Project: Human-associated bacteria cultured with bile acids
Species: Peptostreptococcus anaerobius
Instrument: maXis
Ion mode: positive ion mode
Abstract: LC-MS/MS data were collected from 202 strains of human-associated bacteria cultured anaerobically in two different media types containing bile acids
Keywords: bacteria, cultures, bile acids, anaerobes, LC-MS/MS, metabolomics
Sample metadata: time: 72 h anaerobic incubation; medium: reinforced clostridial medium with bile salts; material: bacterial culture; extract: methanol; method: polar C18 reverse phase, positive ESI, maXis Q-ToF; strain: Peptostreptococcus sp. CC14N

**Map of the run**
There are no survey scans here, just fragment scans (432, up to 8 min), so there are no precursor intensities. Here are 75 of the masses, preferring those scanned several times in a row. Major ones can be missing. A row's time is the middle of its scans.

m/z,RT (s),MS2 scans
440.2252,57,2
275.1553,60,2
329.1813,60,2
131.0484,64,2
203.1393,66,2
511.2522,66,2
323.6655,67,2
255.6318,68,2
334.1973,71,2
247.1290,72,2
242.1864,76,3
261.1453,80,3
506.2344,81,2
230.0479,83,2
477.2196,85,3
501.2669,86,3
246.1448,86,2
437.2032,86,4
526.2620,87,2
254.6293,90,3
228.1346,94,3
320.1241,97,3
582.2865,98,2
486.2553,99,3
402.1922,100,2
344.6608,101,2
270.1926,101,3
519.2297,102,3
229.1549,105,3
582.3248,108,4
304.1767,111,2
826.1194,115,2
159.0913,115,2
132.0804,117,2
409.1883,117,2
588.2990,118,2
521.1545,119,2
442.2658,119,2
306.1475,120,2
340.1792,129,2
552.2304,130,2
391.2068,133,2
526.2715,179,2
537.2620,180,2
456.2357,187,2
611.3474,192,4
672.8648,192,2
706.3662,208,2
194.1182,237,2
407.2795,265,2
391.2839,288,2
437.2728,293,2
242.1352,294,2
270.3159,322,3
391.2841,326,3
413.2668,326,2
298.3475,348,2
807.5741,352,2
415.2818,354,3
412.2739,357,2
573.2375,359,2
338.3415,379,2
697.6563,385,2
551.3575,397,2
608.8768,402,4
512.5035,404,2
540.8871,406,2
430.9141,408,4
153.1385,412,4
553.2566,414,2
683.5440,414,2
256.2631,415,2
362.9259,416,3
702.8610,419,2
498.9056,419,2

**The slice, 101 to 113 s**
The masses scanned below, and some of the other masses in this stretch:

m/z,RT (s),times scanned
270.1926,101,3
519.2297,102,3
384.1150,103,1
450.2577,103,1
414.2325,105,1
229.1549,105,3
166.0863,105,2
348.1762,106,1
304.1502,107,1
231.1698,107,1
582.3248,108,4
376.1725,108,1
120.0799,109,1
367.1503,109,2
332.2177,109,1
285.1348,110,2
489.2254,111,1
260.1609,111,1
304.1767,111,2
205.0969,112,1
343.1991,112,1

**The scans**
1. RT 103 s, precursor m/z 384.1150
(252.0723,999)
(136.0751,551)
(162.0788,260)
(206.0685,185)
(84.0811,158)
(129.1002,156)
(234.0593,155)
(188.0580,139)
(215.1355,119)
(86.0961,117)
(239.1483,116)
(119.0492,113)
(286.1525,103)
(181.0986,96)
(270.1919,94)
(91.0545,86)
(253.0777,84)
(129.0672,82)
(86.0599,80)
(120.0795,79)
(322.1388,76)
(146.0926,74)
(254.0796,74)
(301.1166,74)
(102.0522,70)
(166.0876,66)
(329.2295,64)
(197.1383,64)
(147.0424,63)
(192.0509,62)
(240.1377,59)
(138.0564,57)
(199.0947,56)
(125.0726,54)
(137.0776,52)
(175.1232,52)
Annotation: Likely S-N6-succinyladenosine, O=C(O)CC(Nc1ncnc2c1ncn2C1OC(CO)C(O)C1O)C(=O)O (C14H17N5O8, [M+H]+). Estimated probability 0.87.
Possible structures for C14H17N5O8 [M+H]+ (probability):
S-N6-succinyladenosine, O=C(O)CC(Nc1ncnc2c1ncn2C1OC(CO)C(O)C1O)C(=O)O (87%)
other (13%)
Peaks:
m/z 84.0811 C5H10N+
m/z 86.0599 C4H8NO+
m/z 86.0961 C5H12N+
m/z 91.0545 C7H7+
m/z 119.0492 C8H7O+
m/z 136.0751 C8H10NO+
m/z 146.0926 C5H12N3O2+
m/z 162.0788 C9H10N2O+•
m/z 175.1232 C11H15N2+
m/z 188.0580 C10H8N2O2+•
m/z 206.0685 C10H10N2O3+•
m/z 234.0593 C6H10N4O6+•
m/z 252.0723 C9H10N5O4+ from *n1cnc2c(NC(CC(=O)O)C(=O)O)ncnc21

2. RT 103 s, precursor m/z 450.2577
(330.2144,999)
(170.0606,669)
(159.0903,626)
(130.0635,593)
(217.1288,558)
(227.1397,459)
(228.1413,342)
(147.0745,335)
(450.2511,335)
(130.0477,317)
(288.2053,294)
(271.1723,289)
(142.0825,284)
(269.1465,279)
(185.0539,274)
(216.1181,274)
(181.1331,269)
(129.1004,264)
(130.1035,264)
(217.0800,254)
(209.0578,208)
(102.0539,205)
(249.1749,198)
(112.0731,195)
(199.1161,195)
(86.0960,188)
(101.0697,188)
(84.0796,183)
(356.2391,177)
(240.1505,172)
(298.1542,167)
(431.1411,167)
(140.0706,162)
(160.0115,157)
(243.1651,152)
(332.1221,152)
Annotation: Neutral losses: C6H10O5 to 288.2053. Fragments with one fitting formula: 86.0960 C5H12N+. Possible markers: 86.0960 (leucine or isoleucine immonium). No formula scored well. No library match.

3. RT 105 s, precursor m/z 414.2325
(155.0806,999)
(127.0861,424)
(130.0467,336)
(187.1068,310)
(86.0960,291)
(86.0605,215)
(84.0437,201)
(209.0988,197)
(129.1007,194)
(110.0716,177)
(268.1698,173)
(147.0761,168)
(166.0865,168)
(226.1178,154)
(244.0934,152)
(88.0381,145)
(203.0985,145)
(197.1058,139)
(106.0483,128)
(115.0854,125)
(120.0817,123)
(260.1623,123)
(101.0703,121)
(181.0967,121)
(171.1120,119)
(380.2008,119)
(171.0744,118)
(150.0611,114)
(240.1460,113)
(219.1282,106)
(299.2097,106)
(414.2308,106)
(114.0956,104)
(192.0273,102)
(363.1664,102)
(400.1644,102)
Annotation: Best ion formula, uncertain: C18H32N5O6+. This scan alone may not settle the call. Estimated probability 0.75.
Possible structures for C18H31N5O6 [M+H]+ (probability):
CC(C)CC(NC(=O)CNC(=O)C1CCCN1)C(=O)NC(CCC(N)=O)C(=O)O (15%)
other (85%)
Peaks:
m/z 84.0437 C4H6NO+
m/z 86.0605 C4H8NO+
m/z 86.0960 C5H12N+
m/z 101.0703 C4H9N2O+
m/z 110.0716 C5H8N3+
m/z 120.0817 C8H10N+
m/z 127.0861 C6H11N2O+
m/z 147.0761 C5H11N2O3+
m/z 155.0806 C7H11N2O2+
m/z 166.0865 C9H12NO2+
m/z 171.0744 C5H9N5O2+•
m/z 171.1120 C8H15N2O2+
m/z 181.0967 C9H13N2O2+
m/z 187.1068 C8H15N2O3+
m/z 192.0273 C7H4N4O3+•
m/z 197.1058 C10H15NO3+•
m/z 226.1178 C10H16N3O3+
m/z 240.1460 C10H18N5O2+
m/z 244.0934 C9H14N3O5+
m/z 268.1698 C16H20N4+•
m/z 414.2308 C18H32N5O6+ (precursor)

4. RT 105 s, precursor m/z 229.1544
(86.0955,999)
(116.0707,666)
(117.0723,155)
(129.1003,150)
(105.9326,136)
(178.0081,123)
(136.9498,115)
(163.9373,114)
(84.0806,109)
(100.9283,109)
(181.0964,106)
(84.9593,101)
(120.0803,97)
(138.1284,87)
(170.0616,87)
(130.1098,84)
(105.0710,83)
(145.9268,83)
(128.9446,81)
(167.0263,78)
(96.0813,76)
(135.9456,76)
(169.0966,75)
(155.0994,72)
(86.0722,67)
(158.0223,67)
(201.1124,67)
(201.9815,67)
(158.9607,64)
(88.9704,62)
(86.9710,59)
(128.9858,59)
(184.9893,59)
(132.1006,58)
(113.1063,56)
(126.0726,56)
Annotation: Likely formula C11H20N2O3 ([M+H]+, ion C11H21N2O3+). Estimated probability 0.80. Class: Carboxylic acids and derivatives.
Peaks:
m/z 84.0806 C5H10N+
m/z 86.0955 C5H12N+
m/z 96.0813 C6H10N+
m/z 113.1063 C6H13N2+
m/z 116.0707 C5H10NO2+
m/z 120.0803 C8H10N+
m/z 138.1284 C9H16N+
m/z 169.0966 C8H13N2O2+
m/z 181.0964 C9H13N2O2+

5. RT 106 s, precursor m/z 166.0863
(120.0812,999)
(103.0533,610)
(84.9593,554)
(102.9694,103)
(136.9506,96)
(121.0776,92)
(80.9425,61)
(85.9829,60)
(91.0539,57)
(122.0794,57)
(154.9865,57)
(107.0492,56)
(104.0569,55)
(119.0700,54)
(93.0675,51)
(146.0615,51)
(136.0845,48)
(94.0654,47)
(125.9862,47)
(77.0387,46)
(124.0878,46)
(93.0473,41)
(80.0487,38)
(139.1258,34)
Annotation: [M+H]+ of C9H11NO2; best candidate, uncertain: Phenylalanine, NC(Cc1ccccc1)C(=O)O. Estimated probability 0.57.
Possible structures for C9H11NO2 [M+H]+ (probability):
Phenylalanine, NC(Cc1ccccc1)C(=O)O (57%)
other (43%)
Peaks:
m/z 77.0387 C6H5+
m/z 91.0539 C7H7+
m/z 94.0654 C6H8N+
m/z 103.0533 C8H7+
m/z 107.0492 C7H7O+
m/z 120.0812 C8H10N+

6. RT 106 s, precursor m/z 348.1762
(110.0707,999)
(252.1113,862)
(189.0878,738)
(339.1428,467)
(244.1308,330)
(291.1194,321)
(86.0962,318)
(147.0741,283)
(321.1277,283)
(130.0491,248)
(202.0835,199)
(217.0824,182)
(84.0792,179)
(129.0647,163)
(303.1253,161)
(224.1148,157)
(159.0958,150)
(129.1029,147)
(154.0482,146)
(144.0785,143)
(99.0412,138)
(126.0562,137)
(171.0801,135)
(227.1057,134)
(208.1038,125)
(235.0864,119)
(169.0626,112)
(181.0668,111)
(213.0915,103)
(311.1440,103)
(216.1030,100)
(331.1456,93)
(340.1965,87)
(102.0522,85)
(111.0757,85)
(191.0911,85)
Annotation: Best ion formula, uncertain: C14H26N3O7+. This scan alone may not settle the call. Estimated probability 0.75.
Peaks:
m/z 86.0962 C5H12N+
m/z 110.0707 C5H8N3+
m/z 129.1029 C6H13N2O+
m/z 130.0491 C5H8NO3+
m/z 169.0626 C10H7N3+•
m/z 171.0801 C12H11O+
m/z 189.0878 C7H13N2O4+
m/z 216.1030 C13H14NO2+
m/z 217.0824 C8H13N2O5+
m/z 224.1148 C11H16N2O3+•
m/z 227.1057 C13H13N3O+•
m/z 252.1113 C12H16N2O4+•
m/z 291.1194 C11H19N2O7+

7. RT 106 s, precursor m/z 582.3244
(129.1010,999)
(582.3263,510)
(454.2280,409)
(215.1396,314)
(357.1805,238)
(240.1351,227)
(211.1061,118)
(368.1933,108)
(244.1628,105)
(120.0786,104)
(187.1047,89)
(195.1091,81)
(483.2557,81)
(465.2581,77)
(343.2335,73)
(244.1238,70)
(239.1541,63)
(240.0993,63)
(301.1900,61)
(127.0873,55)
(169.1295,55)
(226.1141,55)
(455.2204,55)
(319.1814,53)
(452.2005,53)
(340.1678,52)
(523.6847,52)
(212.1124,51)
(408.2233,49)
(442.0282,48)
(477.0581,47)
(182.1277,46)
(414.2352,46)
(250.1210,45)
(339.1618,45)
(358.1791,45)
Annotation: Likely formula C26H43N7O8 ([M+H]+, ion C26H44N7O8+). Estimated probability 0.77.
Possible structures for C26H43N7O8 [M+H]+ (probability):
CC(C)C(NC(=O)C1CCCN1C(=O)C(CCCCN)NC(=O)C(CCC(N)=O)NC(=O)C1CCC(=O)N1)C(=O)O (in silico) (14%)
other (86%)
Peaks:
m/z 127.0873 C6H11N2O+
m/z 195.1091 C5H15N4O4+
m/z 215.1396 C10H19N2O3+
m/z 226.1141 C5H16N5O5+
m/z 239.1541 C16H19N2+
m/z 240.1351 C11H18N3O3+
m/z 244.1238 C5H18N5O6+
m/z 301.1900 C18H25N2O2+
m/z 319.1814 C21H23N2O+
m/z 339.1618 C10H23N6O7+
m/z 343.2335 C16H31N4O4+
m/z 357.1805 C20H25N2O4+
m/z 368.1933 C16H26N5O5+
m/z 408.2233 C19H30N5O5+
m/z 414.2352 C18H32N5O6+
m/z 452.2005 C21H30N3O8+
m/z 454.2280 C20H32N5O7+
m/z 483.2557 C21H35N6O7+
m/z 582.3263 C26H44N7O8+ (precursor)

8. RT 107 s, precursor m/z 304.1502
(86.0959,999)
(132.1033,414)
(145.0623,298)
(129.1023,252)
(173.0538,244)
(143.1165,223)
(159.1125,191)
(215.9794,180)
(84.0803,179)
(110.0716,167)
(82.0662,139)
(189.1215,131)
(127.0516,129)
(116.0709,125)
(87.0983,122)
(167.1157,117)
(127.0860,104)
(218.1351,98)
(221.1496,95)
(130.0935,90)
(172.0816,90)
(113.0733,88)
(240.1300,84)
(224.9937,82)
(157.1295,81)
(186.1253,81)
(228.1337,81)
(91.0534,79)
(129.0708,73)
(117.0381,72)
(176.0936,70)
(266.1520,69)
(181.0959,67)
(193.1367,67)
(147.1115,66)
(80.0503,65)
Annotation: Best ion formula, uncertain: C12H22N3O6+. Estimated probability 0.55.
Possible structures for C12H21N3O6 [M+H]+ (probability):
Asp-Gly-Leu, CC(C)CC(NC(=O)CNC(=O)C(N)CC(=O)O)C(=O)O (14%)
Asp-Gly-Ile, CCC(C)C(NC(=O)CNC(=O)C(N)CC(=O)O)C(=O)O (6%)
Gly-Asp-Leu, CC(C)CC(NC(=O)C(CC(=O)O)NC(=O)CN)C(=O)O (6%)
Leu-Gly-Asp, CC(C)CC(N)C(=O)NCC(=O)NC(CC(=O)O)C(=O)O (4%)
other (70%)
Peaks:
m/z 80.0503 C5H6N+
m/z 84.0803 C5H10N+
m/z 86.0959 C5H12N+
m/z 91.0534 C7H7+
m/z 110.0716 C5H8N3+
m/z 116.0709 C5H10NO2+
m/z 127.0860 C6H11N2O+
m/z 129.0708 C10H9+
m/z 129.1023 C6H13N2O+
m/z 159.1125 C7H15N2O2+
m/z 221.1496 C9H21N2O4+
m/z 228.1337 C10H18N3O3+

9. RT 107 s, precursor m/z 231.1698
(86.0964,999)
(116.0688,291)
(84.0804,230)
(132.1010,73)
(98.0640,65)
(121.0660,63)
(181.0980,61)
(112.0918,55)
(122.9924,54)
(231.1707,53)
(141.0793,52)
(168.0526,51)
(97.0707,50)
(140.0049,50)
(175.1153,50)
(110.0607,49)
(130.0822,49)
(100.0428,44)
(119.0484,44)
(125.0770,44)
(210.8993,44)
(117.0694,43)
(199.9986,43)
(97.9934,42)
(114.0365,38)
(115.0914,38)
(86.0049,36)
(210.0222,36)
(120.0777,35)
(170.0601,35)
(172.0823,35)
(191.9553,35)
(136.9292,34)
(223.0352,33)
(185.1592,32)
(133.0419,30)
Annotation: Likely formula C11H22N2O3 ([M+H]+, ion C11H23N2O3+). Estimated probability 0.82. Class: Carboxylic acids and derivatives.
Peaks:
m/z 84.0804 C5H10N+
m/z 86.0964 C5H12N+
m/z 110.0607 C6H8NO+
m/z 119.0484 C8H7O+
m/z 132.1010 C6H14NO2+
m/z 231.1707 C11H23N2O3+ (precursor)

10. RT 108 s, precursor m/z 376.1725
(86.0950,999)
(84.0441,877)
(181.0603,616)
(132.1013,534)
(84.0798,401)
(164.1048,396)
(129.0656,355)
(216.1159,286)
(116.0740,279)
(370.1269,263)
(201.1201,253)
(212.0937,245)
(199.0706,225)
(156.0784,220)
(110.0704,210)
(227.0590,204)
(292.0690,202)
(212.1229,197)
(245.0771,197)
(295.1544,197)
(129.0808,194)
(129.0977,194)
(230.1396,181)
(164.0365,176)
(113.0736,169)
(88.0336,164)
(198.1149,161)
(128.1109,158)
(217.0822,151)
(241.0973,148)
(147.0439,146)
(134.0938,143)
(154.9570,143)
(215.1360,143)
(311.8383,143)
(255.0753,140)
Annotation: Likely formula C15H25N3O8 ([M+H]+, ion C15H26N3O8+). This scan alone may not settle the call. Estimated probability 0.72.
Possible structures for C15H25N3O8 [M+H]+ (probability):
Glu-Asp-Leu, CC(C)CC(NC(=O)C(CC(=O)O)NC(=O)C(N)CCC(=O)O)C(=O)O (18%)
Glu-Asp-Ile, CCC(C)C(NC(=O)C(CC(=O)O)NC(=O)C(N)CCC(=O)O)C(=O)O (8%)
Asp-Glu-Leu, CC(C)CC(NC(=O)C(CCC(=O)O)NC(=O)C(N)CC(=O)O)C(=O)O (7%)
Asp-Glu-Ile, CCC(C)C(NC(=O)C(CCC(=O)O)NC(=O)C(N)CC(=O)O)C(=O)O (5%)
Asp-Ile-Glu, CCC(C)C(NC(=O)C(N)CC(=O)O)C(=O)NC(CCC(=O)O)C(=O)O (4%)
other (58%)
Peaks:
m/z 84.0441 C4H6NO+
m/z 84.0798 C5H10N+
m/z 110.0704 C5H8N3+
m/z 129.0656 C5H9N2O2+
m/z 132.1013 C6H14NO2+
m/z 147.0439 C9H7O2+
m/z 181.0603 C8H9N2O3+
m/z 198.1149 C13H14N2+•
m/z 199.0706 C8H11N2O4+
m/z 212.0937 C13H12N2O+•
m/z 212.1229 C6H18N3O5+
m/z 217.0822 C8H13N2O5+
m/z 227.0590 C13H9NO3+•
m/z 230.1396 C11H20NO4+
m/z 241.0973 C14H13N2O2+
m/z 245.0771 C9H13N2O6+
m/z 295.1544 C14H21N3O4+•

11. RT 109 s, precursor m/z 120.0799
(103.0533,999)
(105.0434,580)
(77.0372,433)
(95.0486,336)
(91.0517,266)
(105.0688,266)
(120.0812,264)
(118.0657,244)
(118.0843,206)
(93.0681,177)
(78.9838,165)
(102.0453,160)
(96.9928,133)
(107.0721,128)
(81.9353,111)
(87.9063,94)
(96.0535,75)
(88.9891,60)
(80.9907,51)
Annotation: Neutral losses: NH3 to 103.0533, HCN to 93.0681. Fragments with one fitting formula: 118.0657 C8H8N+. No formula scored well. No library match.

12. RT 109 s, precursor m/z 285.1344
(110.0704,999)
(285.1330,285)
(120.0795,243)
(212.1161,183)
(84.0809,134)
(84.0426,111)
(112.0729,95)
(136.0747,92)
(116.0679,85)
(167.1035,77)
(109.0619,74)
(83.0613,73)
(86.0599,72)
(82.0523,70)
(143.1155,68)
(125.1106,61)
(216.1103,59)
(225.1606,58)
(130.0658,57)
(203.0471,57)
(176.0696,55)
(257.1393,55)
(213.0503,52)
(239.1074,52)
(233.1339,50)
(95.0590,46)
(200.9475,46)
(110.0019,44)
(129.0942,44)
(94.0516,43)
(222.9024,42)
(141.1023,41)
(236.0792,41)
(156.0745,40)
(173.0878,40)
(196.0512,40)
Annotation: Likely formula C15H16N4O2 ([M+H]+, ion C15H17N4O2+). This scan alone may not settle the call. Estimated probability 0.75.
Possible structures for C15H16N4O2 [M+H]+ (probability):
CYCLO(-HIS-PHE), O=C1NC(Cc2cnc[nH]2)C(=O)NC1Cc1ccccc1 (25%)
other (75%)
Peaks:
m/z 83.0613 C4H7N2+
m/z 84.0809 C5H10N+
m/z 86.0599 C4H8NO+
m/z 110.0704 C5H8N3+
m/z 130.0658 C9H8N+
m/z 141.1023 C7H13N2O+
m/z 257.1393 C14H17N4O+
m/z 285.1330 C15H17N4O2+ (precursor)

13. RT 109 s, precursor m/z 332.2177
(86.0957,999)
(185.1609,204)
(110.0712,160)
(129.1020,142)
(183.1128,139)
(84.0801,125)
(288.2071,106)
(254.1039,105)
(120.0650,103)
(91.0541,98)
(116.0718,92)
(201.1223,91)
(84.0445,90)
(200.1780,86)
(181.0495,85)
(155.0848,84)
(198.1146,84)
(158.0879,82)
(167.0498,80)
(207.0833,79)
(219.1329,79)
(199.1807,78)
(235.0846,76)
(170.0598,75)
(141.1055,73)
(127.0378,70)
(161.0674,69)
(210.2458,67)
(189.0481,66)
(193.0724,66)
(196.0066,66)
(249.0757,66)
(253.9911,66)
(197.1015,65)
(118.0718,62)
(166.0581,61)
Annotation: Composition C15H30N3O5+; not identified further. This scan alone may not settle the call. Estimated probability 0.92.
Possible structures for C15H29N3O5 [M+H]+ (probability):
Leu-Ser-Leu, CC(C)CC(N)C(=O)NC(CO)C(=O)NC(CC(C)C)C(=O)O (4%)
Ile-Ser-Ile, CCC(C)C(N)C(=O)NC(CO)C(=O)NC(C(=O)O)C(C)CC (3%)
Marimastat, CNC(=O)C(NC(=O)C(CC(C)C)C(O)C(=O)NO)C(C)(C)C (3%)
other (90%)
Peaks:
m/z 84.0445 C4H6NO+
m/z 84.0801 C5H10N+
m/z 86.0957 C5H12N+
m/z 91.0541 C7H7+
m/z 110.0712 C5H8N3+
m/z 120.0650 C4H10NO3+
m/z 129.1020 C6H13N2O+
m/z 155.0848 C12H11+
m/z 167.0498 C12H7O+
m/z 170.0598 C11H8NO+
m/z 181.0495 C9H9O4+
m/z 183.1128 C9H15N2O2+
m/z 199.1807 C11H23N2O+
m/z 201.1223 C9H17N2O3+
m/z 219.1329 C9H19N2O4+

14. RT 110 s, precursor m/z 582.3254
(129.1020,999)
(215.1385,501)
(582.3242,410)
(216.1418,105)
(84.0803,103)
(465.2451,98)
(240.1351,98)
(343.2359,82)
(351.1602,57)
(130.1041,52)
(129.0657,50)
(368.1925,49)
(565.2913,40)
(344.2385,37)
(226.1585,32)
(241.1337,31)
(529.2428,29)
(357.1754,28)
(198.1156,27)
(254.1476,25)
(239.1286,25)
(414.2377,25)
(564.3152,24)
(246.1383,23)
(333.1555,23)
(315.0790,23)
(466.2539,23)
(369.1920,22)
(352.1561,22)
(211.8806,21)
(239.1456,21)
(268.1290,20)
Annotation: Likely formula C26H43N7O8 ([M+H]+, ion C26H44N7O8+). Estimated probability 0.96. Class: Polypeptides.
Peaks:
m/z 84.0803 C5H10N+
m/z 129.0657 C5H9N2O2+
m/z 129.1020 C6H13N2O+
m/z 215.1385 C10H19N2O3+
m/z 240.1351 C11H18N3O3+
m/z 351.1602 C11H23N6O7+
m/z 368.1925 C16H26N5O5+
m/z 465.2451 C21H33N6O6+
m/z 582.3242 C26H44N7O8+ (precursor)

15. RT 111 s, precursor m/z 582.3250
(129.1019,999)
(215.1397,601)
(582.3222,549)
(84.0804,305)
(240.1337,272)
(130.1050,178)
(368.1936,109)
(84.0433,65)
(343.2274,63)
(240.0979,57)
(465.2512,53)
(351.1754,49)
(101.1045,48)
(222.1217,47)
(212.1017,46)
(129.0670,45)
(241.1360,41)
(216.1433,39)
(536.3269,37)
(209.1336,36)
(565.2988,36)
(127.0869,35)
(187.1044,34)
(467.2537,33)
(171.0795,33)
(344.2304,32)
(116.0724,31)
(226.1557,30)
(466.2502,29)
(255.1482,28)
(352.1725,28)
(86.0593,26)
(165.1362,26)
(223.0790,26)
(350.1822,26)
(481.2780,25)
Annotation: Likely formula C26H43N7O8 ([M+H]+, ion C26H44N7O8+). Estimated probability 0.95.
Peaks:
m/z 84.0804 C5H10N+
m/z 129.1019 C6H13N2O+
m/z 215.1397 C10H19N2O3+
m/z 240.1337 C11H18N3O3+
m/z 368.1936 C16H26N5O5+
m/z 582.3222 C26H44N7O8+ (precursor)

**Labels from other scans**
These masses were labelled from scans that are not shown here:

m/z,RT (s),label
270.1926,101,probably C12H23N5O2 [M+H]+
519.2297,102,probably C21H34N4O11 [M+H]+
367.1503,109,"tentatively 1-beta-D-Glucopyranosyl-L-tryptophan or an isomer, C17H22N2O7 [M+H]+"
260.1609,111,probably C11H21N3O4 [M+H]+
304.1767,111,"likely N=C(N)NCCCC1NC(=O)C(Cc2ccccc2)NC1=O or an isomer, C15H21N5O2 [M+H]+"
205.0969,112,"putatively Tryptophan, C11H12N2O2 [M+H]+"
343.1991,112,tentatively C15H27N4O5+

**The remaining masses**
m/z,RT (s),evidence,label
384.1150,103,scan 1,"likely S-N6-succinyladenosine, C14H17N5O8 [M+H]+"
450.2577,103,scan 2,unlabelled
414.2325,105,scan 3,tentatively C18H32N5O6+
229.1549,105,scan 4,probably C11H20N2O3 [M+H]+
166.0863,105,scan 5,"tentatively Phenylalanine, C9H11NO2 [M+H]+"
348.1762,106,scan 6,tentatively C14H26N3O7+
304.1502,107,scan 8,tentatively C12H22N3O6+
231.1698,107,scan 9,probably C11H22N2O3 [M+H]+
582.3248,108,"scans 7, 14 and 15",probably C26H43N7O8 [M+H]+
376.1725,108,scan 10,probably C15H25N3O8 [M+H]+
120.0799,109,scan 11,unlabelled
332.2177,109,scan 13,probably C15H30N3O5+
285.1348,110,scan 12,probably C15H16N4O2 [M+H]+
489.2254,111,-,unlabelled